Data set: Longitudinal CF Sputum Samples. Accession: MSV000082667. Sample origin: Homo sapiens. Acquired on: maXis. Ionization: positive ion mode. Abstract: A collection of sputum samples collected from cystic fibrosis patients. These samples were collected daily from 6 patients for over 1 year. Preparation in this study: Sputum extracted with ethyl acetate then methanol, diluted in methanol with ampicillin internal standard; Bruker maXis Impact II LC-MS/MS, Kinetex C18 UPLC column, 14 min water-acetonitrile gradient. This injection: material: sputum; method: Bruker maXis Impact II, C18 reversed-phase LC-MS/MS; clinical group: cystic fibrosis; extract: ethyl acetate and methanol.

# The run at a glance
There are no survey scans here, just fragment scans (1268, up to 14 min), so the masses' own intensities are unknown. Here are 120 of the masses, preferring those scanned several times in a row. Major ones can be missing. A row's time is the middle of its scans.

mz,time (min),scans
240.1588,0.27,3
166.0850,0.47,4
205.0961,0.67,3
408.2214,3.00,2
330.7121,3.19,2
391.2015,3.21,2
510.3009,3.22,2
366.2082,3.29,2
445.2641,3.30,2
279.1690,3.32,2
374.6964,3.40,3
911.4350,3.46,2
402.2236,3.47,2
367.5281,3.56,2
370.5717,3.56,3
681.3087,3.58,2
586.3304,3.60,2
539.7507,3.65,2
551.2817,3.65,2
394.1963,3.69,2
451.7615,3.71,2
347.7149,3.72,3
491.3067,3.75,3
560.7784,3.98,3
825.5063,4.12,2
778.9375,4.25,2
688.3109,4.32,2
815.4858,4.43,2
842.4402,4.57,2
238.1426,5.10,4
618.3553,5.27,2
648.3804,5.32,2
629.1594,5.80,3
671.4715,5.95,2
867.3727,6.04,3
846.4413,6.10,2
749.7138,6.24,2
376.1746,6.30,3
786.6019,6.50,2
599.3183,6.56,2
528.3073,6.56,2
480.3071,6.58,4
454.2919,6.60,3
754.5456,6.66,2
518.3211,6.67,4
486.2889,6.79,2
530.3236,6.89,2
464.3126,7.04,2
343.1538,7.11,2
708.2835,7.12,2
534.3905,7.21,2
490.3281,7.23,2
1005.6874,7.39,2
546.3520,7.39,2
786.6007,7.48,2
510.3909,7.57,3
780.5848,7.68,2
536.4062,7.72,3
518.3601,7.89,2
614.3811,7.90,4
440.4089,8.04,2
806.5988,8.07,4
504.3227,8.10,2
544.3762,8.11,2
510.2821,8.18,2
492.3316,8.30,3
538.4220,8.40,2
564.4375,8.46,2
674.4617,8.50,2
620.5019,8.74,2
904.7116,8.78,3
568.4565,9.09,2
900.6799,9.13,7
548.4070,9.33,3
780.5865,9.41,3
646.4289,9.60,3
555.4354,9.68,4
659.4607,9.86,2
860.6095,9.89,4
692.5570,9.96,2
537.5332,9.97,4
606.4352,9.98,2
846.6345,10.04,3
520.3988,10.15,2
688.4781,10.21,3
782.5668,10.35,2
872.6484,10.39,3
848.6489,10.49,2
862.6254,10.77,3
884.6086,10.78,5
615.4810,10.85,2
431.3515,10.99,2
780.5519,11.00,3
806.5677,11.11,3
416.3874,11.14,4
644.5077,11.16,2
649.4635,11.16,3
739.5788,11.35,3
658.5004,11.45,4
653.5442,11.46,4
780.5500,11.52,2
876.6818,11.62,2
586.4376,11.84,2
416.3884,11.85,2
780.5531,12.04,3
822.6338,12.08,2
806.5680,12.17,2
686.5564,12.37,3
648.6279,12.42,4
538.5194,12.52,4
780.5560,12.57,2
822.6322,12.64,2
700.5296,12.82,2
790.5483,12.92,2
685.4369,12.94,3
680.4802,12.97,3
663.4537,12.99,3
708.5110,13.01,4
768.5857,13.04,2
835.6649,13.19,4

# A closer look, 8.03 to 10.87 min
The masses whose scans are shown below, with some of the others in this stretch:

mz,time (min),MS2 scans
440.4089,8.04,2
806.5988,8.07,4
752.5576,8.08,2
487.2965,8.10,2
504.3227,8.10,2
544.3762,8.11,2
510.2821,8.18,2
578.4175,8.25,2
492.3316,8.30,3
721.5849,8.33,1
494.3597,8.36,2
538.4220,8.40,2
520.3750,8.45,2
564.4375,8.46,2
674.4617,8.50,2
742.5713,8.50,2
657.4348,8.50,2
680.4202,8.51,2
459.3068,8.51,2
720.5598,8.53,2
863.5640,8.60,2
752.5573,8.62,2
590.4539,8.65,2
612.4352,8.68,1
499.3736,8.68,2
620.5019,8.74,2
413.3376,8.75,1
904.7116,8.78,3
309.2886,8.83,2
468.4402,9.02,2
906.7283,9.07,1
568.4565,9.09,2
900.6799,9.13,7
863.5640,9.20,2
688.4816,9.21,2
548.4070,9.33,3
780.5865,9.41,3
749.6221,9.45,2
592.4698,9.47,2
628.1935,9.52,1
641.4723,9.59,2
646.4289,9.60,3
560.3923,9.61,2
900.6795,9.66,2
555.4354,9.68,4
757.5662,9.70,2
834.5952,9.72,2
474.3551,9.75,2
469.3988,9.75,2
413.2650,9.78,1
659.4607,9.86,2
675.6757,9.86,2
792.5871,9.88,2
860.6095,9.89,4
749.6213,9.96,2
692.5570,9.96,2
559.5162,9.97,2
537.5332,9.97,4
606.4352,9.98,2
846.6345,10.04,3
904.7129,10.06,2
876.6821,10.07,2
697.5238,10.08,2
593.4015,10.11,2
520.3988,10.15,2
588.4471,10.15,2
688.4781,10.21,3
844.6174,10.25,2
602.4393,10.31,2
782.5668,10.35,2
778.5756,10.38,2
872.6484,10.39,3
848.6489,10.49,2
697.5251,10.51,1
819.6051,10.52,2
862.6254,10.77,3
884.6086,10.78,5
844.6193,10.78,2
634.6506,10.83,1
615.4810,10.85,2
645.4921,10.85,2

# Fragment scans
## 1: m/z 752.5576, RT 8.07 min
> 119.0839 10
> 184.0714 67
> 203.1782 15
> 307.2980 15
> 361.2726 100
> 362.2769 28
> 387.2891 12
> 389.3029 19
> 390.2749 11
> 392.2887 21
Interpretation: The ion is C43H79NO7P+. Class: Glycerophospholipids.
Annotated peaks:
m/z 119.0839 C9H11+
m/z 203.1782 C15H23+
m/z 307.2980 C21H39O+
m/z 361.2726 C23H37O3+
m/z 389.3029 C25H41O3+
m/z 392.2887 C20H43NO4P+

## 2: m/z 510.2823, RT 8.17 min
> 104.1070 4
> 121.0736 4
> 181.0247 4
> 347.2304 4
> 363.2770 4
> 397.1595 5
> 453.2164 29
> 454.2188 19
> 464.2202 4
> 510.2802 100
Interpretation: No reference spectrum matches. No confident formula. Neutral losses: C4H8 to 454.2188. By mass alone: 104.1070 C5H14NO+.

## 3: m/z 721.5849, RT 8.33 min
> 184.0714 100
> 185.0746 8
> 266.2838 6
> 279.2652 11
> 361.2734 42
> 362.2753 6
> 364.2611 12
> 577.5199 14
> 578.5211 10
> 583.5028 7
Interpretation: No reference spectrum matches. Formula candidates: C39H82N2O7P+ 0.39.

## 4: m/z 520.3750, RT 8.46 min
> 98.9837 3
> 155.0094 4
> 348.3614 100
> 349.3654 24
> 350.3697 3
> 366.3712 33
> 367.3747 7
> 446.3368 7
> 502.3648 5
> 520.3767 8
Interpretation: Probably LPE O-22:2, C27H54NO6P, as [M+H]+.
Annotated peaks:
m/z 348.3614 C24H46N+
m/z 366.3712 C24H48NO+
m/z 446.3368 C24H49NO4P+ (C3H6O2 lost)
m/z 502.3648 C27H53NO5P+ (H2O lost)
m/z 520.3767 C27H55NO6P+ precursor

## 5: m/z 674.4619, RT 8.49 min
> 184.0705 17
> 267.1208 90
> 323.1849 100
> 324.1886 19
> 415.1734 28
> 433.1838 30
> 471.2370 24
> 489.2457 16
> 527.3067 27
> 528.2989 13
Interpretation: [M+NH4]+ of C39H60O8, probably CC(C)(C)c1cc(CCC(=O)OCC(CO)(CO)COC(=O)CCc2cc(C(C)(C)C)c(O)c(C(C)(C)C)c2)cc(C(C)(C)C)c1O.
Candidates for C39H60O8 [M+NH4]+, with the chance of each:
CC(C)(C)c1cc(CCC(=O)OCC(CO)(CO)COC(=O)CCc2cc(C(C)(C)C)c(O)c(C(C)(C)C)c2)cc(C(C)(C)C)c1O: 76%
something else: 24%
Annotated peaks:
m/z 267.1208 C14H19O5+
m/z 323.1849 C18H27O5+
m/z 433.1838 C23H29O8+
m/z 489.2457 C27H37O8+

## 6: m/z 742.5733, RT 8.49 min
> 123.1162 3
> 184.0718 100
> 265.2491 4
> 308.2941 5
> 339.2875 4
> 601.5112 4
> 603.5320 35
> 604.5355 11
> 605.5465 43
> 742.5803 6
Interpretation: Ion C42H81NO7P+, likely [M+H]+ of C42H80NO7P; structure open. Class: Glycerophospholipids.
Annotated peaks:
m/z 308.2941 C20H38NO+
m/z 603.5320 C39H71O4+
m/z 605.5465 C39H73O4+

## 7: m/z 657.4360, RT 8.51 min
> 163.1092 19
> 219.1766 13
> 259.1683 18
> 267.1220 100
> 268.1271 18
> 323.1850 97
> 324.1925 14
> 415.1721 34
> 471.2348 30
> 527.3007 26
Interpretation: Elutes with scan 5, and together they fit one molecule, C39H60O8, as [M+NH4]+ there and [M+H]+ here. Tentatively CC(C)(C)c1cc(CCC(=O)OCC(CO)(CO)COC(=O)CCc2cc(C(C)(C)C)c(O)c(C(C)(C)C)c2)cc(C(C)(C)C)c1O (C39H60O8, [M+H]+). Class: Benzene and substituted derivatives.
Candidates for C39H60O8 [M+H]+, with the chance of each:
CC(C)(C)c1cc(CCC(=O)OCC(CO)(CO)COC(=O)CCc2cc(C(C)(C)C)c(O)c(C(C)(C)C)c2)cc(C(C)(C)C)c1O: 64%
CC(C)(C)c1cc(CCC(=O)OCC(C)(COC(=O)CCc2cc(C(C)(C)C)c(O)c(C(C)(C)C)c2)C(O)O)cc(C(C)(C)C)c1O: 7%
something else: 29%
Annotated peaks:
m/z 259.1683 C17H23O2+
m/z 267.1220 C14H19O5+
m/z 323.1850 C18H27O5+
m/z 324.1925 C18H28O5+•
m/z 415.1721 C23H27O7+
m/z 471.2348 C27H35O7+

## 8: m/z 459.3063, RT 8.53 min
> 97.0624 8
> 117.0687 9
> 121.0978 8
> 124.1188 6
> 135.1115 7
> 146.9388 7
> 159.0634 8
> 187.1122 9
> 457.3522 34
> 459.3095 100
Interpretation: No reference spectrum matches. No confident formula. By mass alone: 135.1115 C5H15N2O2+, 117.0687 C9H9+.

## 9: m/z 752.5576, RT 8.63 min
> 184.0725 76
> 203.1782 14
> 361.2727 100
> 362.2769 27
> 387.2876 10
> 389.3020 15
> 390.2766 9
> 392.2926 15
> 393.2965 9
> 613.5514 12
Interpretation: Best ion formula, uncertain: C41H80NNaO7P+. Class: Glycerophospholipids. Another ion of the same compound would help confirm this.
Annotated peaks:
m/z 203.1782 C15H23+
m/z 361.2727 C23H37O3+
m/z 387.2876 C25H39O3+
m/z 390.2766 C27H36NO+
m/z 392.2926 C27H38NO+

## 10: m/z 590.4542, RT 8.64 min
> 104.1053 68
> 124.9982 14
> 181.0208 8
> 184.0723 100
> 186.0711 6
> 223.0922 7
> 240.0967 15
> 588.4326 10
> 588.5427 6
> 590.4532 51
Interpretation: Ion C32H65NO6P+, likely [M+H]+ of C32H64NO6P; structure open. Class: Glycerophospholipids.
Annotated peaks:
m/z 104.1053 C5H14NO+
m/z 124.9982 C2H6O4P+
m/z 240.0967 C8H19NO5P+
m/z 590.4532 C32H65NO6P+ precursor

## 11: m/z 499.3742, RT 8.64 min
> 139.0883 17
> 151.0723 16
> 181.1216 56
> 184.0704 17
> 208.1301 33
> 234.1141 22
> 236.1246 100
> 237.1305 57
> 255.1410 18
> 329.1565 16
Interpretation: Best ion formula, uncertain: C30H52NaO4+.

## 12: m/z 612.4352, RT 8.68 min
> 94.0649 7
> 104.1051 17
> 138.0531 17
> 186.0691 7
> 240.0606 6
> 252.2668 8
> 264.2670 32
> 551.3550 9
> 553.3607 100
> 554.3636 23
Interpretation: Comes out with scan 10, and together they fit one molecule, C32H64NO6P, as [M+H]+ there and [M+Na]+ here. A weak lead: LPC O-24:2, C32H64NO6P, [M+Na]+. Another ion of the same compound would help confirm this.
Annotated peaks:
m/z 94.0649 C6H8N+
m/z 138.0531 C7H8NO2+
m/z 252.2668 C17H34N+
m/z 264.2670 C18H34N+
m/z 553.3607 C29H55NaO6P+ (C3H9N lost)

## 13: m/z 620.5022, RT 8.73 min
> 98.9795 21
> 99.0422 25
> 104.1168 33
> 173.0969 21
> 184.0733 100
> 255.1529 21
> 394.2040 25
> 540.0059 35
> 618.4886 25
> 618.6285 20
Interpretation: The ion is C34H71NO6P+. A better scan would help confirm this.

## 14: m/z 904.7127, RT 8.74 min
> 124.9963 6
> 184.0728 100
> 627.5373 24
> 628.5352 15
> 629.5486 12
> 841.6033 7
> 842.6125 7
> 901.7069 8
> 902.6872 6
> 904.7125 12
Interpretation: Probably PC O-46:6, C54H98NO7P, as [M+H]+.
Annotated peaks:
m/z 628.5352 C37H75NO4P+
m/z 629.5486 C41H73O4+
m/z 904.7125 C54H99NO7P+ precursor

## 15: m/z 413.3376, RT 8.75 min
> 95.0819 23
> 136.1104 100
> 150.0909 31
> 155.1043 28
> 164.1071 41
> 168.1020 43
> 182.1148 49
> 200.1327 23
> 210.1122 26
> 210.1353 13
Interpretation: Best ion formula, uncertain: C23H45N2O4+. A better scan would help confirm this.

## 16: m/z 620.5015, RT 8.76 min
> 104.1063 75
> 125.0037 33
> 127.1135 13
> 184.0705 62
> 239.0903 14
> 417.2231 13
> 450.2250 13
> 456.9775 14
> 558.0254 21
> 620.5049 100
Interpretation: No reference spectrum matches. No confident formula. By mass alone: 104.1063 C5H14NO+.

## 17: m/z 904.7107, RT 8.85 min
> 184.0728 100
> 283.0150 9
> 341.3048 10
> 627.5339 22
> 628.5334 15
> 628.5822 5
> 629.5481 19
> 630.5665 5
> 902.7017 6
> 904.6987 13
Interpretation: A weak lead: PC O-46:6, C54H98NO7P, [M+H]+. A better scan would help confirm this.
Annotated peaks:
m/z 627.5339 C41H71O4+
m/z 629.5481 C41H73O4+
m/z 904.6987 C54H99NO7P+ precursor

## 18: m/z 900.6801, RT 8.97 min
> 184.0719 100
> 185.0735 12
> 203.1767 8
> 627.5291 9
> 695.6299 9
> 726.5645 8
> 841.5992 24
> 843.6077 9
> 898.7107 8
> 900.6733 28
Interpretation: Best ion formula, uncertain: C54H95NO7P+. Class: Glycerophospholipids.
Annotated peaks:
m/z 627.5291 C41H71O4+
m/z 695.6299 C47H83O3+
m/z 900.6733 C54H95NO7P+ precursor

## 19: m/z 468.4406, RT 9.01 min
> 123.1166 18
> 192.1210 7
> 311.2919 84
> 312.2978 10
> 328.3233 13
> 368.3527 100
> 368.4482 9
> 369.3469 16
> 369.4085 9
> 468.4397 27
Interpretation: The ion is C29H58NO3+. Class: Fatty Acyls. A better scan would help confirm this.
Annotated peaks:
m/z 123.1166 C9H15+
m/z 311.2919 C20H39O2+
m/z 369.3469 C27H45+
m/z 369.4085 C25H53O+ (C4H5NO2 lost)
m/z 468.4397 C29H58NO3+ precursor

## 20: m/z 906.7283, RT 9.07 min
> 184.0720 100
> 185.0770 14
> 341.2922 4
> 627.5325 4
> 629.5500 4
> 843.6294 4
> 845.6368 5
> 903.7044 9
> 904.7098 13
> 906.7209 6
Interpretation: Ion C54H101NO7P+, likely [M+H]+ of C54H100NO7P; structure open. Class: Glycerophospholipids.
Annotated peaks:
m/z 627.5325 C41H71O4+
m/z 906.7209 C54H101NO7P+ precursor

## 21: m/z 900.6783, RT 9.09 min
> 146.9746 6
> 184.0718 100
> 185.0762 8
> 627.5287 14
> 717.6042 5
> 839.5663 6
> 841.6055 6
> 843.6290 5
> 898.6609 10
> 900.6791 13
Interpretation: A weak lead: PC O-46:8, C54H94NO7P, [M+H]+. A better scan would help confirm this.
Annotated peaks:
m/z 627.5287 C41H71O4+
m/z 841.6055 C51H86O7P+ (C3H9N lost)
m/z 900.6791 C54H95NO7P+ precursor

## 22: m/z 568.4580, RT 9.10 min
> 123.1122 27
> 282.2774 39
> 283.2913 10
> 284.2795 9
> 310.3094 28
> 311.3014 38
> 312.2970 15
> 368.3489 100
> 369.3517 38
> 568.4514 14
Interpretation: Ion C33H62NO6+, likely [M+H]+ of C33H61NO6; structure open. A better scan would help confirm this.
Candidates for C33H61NO6 [M+H]+, with the chance of each:
CCCCCCCCCCCCCCCCCC(=O)OCCN1C(C)(C)CC(OC(=O)CCC(=O)O)CC1(C)C (in silico): 18%
something else: 82%
Annotated peaks:
m/z 282.2774 C18H36NO+
m/z 310.3094 C20H40NO+
m/z 368.3489 C23H46NO2+
m/z 568.4514 C33H62NO6+ precursor

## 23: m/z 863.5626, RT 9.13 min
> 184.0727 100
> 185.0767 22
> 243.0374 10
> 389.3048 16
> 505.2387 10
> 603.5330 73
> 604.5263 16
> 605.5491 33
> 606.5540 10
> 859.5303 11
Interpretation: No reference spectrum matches. No confident formula.

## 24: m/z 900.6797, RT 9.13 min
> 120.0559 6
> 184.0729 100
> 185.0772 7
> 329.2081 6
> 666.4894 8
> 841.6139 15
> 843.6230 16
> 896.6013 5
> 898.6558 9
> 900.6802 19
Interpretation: Ion C54H95NO7P+, likely [M+H]+ of C54H94NO7P; structure open.
Annotated peaks:
m/z 843.6230 C51H88O7P+ (C3H7N lost)
m/z 900.6802 C54H95NO7P+ precursor

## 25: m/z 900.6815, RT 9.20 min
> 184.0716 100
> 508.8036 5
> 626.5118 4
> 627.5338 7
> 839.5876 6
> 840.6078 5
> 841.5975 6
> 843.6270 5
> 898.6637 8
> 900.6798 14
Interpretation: Probably PC O-46:8, C54H94NO7P, as [M+H]+.
Annotated peaks:
m/z 626.5118 C40H68NO4+
m/z 900.6798 C54H95NO7P+ precursor

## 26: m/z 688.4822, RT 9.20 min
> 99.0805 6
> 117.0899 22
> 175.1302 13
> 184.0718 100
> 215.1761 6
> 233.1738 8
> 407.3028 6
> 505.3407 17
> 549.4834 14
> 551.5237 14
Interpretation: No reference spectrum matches. No confident formula. By mass alone: 99.0805 C6H11O+.

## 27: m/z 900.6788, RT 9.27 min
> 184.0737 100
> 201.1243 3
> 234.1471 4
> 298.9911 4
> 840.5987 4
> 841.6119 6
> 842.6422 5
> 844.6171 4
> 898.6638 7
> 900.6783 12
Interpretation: Probably PC O-46:8, C54H94NO7P, as [M+H]+. A better scan would help confirm this.
Annotated peaks:
m/z 844.6171 C50H87NO7P+ (C4H8 lost)
m/z 900.6783 C54H95NO7P+ precursor

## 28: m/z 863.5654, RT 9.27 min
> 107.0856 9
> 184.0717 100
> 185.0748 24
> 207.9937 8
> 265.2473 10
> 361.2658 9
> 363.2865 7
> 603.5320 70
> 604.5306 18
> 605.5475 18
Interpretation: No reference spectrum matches. No confident formula. By mass alone: 107.0856 C8H11+.

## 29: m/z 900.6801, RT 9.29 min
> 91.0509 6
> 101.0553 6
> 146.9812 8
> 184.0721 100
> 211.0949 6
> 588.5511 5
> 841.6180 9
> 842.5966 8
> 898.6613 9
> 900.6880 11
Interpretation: Best ion formula, uncertain: C54H95NO7P+.
Annotated peaks:
m/z 211.0949 C11H15O4+
m/z 842.5966 C50H85NO7P+ (C4H10 lost)
m/z 900.6880 C54H95NO7P+ precursor

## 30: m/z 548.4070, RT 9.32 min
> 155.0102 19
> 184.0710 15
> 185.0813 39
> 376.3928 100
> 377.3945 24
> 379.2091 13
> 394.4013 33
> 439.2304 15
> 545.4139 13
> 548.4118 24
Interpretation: Best ion formula, uncertain: C29H59NO6P+.
Annotated peaks:
m/z 155.0102 C3H8O5P+
m/z 185.0813 C12H11NO+•
m/z 376.3928 C26H50N+
m/z 394.4013 C26H52NO+

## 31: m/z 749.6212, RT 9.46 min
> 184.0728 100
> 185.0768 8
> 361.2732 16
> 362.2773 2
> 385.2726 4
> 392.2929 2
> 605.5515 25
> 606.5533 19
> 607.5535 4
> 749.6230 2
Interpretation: A weak lead: PC O-34:0, C42H86NO7P, [M+H]+. What was isolated is the M+1 isotope of that ion.

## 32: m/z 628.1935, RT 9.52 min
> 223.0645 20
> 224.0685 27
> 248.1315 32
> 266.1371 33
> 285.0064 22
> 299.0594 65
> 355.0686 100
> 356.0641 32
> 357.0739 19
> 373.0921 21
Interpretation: Likely siloxane background ion. A better scan would help confirm this.

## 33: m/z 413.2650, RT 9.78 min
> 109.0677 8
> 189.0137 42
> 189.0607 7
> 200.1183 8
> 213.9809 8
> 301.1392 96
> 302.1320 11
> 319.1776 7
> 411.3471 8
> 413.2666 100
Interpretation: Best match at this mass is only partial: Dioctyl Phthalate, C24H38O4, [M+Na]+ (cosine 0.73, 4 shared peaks). No confident formula.

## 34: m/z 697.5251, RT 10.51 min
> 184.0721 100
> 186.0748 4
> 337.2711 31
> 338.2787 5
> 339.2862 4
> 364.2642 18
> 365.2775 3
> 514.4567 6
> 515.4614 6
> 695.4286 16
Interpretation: Best ion formula, uncertain: C37H75N2NaO6P+. A better scan would help confirm this.

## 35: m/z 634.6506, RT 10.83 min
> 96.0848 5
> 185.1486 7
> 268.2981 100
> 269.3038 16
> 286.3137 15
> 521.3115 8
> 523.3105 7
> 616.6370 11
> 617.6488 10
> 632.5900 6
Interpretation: Ion C42H84NO2+, likely [M+H]+ of C42H83NO2; structure open. A better scan would help confirm this.
Candidates for C42H83NO2 [M+H]+, with the chance of each:
CCCCCCCCC=CCCCCCCCCCCCCCC(=O)NCCCCCCCCCCCCCCCCCCO (in silico): 5%
N-[(2S,3R)-3-hydroxyoctadecan-2-yl]tetracos-15-enamide, CCCCCCCCC=CCCCCCCCCCCCCCC(=O)NC(C)C(O)CCCCCCCCCCCCCCC: 5%
CCCCCCCCC=CCCCCCCCCNC(=O)CCCCCCCCCCCCCCCCCCCCCCCO (in silico): 5%
something else: 85%
Annotated peaks:
m/z 268.2981 C18H38N+
m/z 616.6370 C42H82NO+ (H2O lost)

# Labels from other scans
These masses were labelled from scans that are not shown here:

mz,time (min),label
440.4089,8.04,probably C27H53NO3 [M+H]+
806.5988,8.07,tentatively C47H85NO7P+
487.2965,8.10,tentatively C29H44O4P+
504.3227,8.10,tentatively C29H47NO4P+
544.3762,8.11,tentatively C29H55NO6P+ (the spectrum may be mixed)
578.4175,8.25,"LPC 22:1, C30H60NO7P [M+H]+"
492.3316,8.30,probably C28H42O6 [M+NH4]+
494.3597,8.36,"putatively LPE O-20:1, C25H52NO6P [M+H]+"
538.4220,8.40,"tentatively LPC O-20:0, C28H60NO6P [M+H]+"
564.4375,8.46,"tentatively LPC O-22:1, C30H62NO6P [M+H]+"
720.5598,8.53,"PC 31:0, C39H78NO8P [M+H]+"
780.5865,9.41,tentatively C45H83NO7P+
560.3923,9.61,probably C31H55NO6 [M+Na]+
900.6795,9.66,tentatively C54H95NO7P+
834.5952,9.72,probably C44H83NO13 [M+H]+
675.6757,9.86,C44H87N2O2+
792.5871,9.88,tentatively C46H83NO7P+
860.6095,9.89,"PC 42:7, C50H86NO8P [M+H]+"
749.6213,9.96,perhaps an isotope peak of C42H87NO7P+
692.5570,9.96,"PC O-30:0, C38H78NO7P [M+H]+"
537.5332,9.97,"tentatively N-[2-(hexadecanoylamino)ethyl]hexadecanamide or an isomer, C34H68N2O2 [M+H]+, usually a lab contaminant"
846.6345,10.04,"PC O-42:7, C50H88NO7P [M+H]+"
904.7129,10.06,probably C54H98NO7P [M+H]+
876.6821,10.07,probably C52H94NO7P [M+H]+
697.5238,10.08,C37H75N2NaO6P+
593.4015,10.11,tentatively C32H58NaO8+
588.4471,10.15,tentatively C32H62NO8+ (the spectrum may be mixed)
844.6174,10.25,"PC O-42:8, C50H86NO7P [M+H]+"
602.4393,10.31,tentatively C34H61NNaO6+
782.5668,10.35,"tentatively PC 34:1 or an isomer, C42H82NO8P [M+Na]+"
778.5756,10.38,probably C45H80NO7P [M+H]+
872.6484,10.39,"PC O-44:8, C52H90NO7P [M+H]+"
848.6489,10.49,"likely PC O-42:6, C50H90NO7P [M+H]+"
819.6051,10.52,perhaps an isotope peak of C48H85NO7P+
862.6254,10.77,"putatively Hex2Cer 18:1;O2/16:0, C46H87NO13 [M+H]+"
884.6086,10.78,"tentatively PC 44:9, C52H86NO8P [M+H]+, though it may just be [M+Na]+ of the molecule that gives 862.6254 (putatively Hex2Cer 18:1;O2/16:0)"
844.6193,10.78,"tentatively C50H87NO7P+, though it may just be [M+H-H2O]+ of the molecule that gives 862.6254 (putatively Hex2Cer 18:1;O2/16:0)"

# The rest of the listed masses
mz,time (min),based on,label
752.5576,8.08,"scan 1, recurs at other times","C43H79NO7P+ (perhaps background, or a peak's tail)"
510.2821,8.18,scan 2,unknown
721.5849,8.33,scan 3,unknown
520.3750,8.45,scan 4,"likely LPE O-22:2, C27H54NO6P [M+H]+"
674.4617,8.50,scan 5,"likely CC(C)(C)c1cc(CCC(=O)OCC(CO)(CO)COC(=O)CCc2cc(C(C)(C)C)c(O)c(C(C)(C)C)c2)cc(C(C)(C)C)c1O, C39H60O8 [M+NH4]+, usually a lab contaminant"
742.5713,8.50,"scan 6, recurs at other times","probably C42H80NO7P [M+H]+ (perhaps background, or a peak's tail)"
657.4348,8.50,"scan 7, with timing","probably [M+H]+ of the molecule that gives 674.4617 (C39H60O8), usually a lab contaminant"
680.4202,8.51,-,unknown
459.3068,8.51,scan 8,unknown
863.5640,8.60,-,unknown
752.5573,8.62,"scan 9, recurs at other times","tentatively C41H80NNaO7P+ (perhaps background, or a peak's tail)"
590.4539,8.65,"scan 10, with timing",probably [M+H]+ of the molecule that gives 612.4352 (tentatively LPC O-24:2)
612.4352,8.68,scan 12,"tentatively LPC O-24:2, C32H64NO6P [M+Na]+"
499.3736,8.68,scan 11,tentatively C30H52NaO4+
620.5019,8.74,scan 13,probably C34H71NO6P+
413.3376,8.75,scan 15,tentatively C23H45N2O4+
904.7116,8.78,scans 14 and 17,"likely PC O-46:6, C54H98NO7P [M+H]+"
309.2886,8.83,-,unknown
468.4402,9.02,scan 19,probably C29H58NO3+
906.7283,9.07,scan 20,probably C54H100NO7P [M+H]+
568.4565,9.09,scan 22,probably C33H61NO6 [M+H]+
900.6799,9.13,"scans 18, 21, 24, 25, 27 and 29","likely PC O-46:8, C54H94NO7P [M+H]+"
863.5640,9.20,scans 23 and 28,unknown
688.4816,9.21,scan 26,unknown
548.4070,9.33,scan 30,tentatively C29H59NO6P+
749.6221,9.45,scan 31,perhaps an isotope peak of C42H87NO7P+
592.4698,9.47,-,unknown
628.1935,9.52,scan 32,probably a siloxane background ion
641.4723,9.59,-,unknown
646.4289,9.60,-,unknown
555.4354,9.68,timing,probably [M+NH4]+ of the molecule that gives 560.3923 (C31H55NO6)
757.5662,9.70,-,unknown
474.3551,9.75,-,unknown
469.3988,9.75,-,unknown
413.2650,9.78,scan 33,unknown
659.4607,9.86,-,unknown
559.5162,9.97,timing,"probably [M+Na]+ of the molecule that gives 537.5332 (tentatively N-[2-(hexadecanoylamino)ethyl]hexadecanamide or an isomer), usually a lab contaminant"
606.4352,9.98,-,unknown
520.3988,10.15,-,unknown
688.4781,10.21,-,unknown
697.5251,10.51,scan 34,tentatively C37H75N2NaO6P+
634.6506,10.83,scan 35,probably C42H83NO2 [M+H]+
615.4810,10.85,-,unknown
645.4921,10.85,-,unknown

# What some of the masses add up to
- At 8.50 min, 2 masses probably come from one molecule, likely CC(C)(C)c1cc(CCC(=O)OCC(CO)(CO)COC(=O)CCc2cc(C(C)(C)C)c(O)c(C(C)(C)C)c2)cc(C(C)(C)C)c1O (C39H60O8), usually a lab contaminant: 674.4617 [M+NH4]+ and 657.4348 [M+H]+.
- At 8.68 min, 2 masses probably come from one molecule, tentatively LPC O-24:2 (C32H64NO6P): 612.4352 [M+Na]+ and 590.4539 [M+H]+.
- At 9.61 min, 2 masses probably come from one molecule, C31H55NO6: 560.3923 [M+Na]+ and 555.4354 [M+NH4]+.
- At 9.97 min, 2 masses probably come from one molecule, tentatively N-[2-(hexadecanoylamino)ethyl]hexadecanamide or an isomer (C34H68N2O2), usually a lab contaminant: 537.5332 [M+H]+ and 559.5162 [M+Na]+.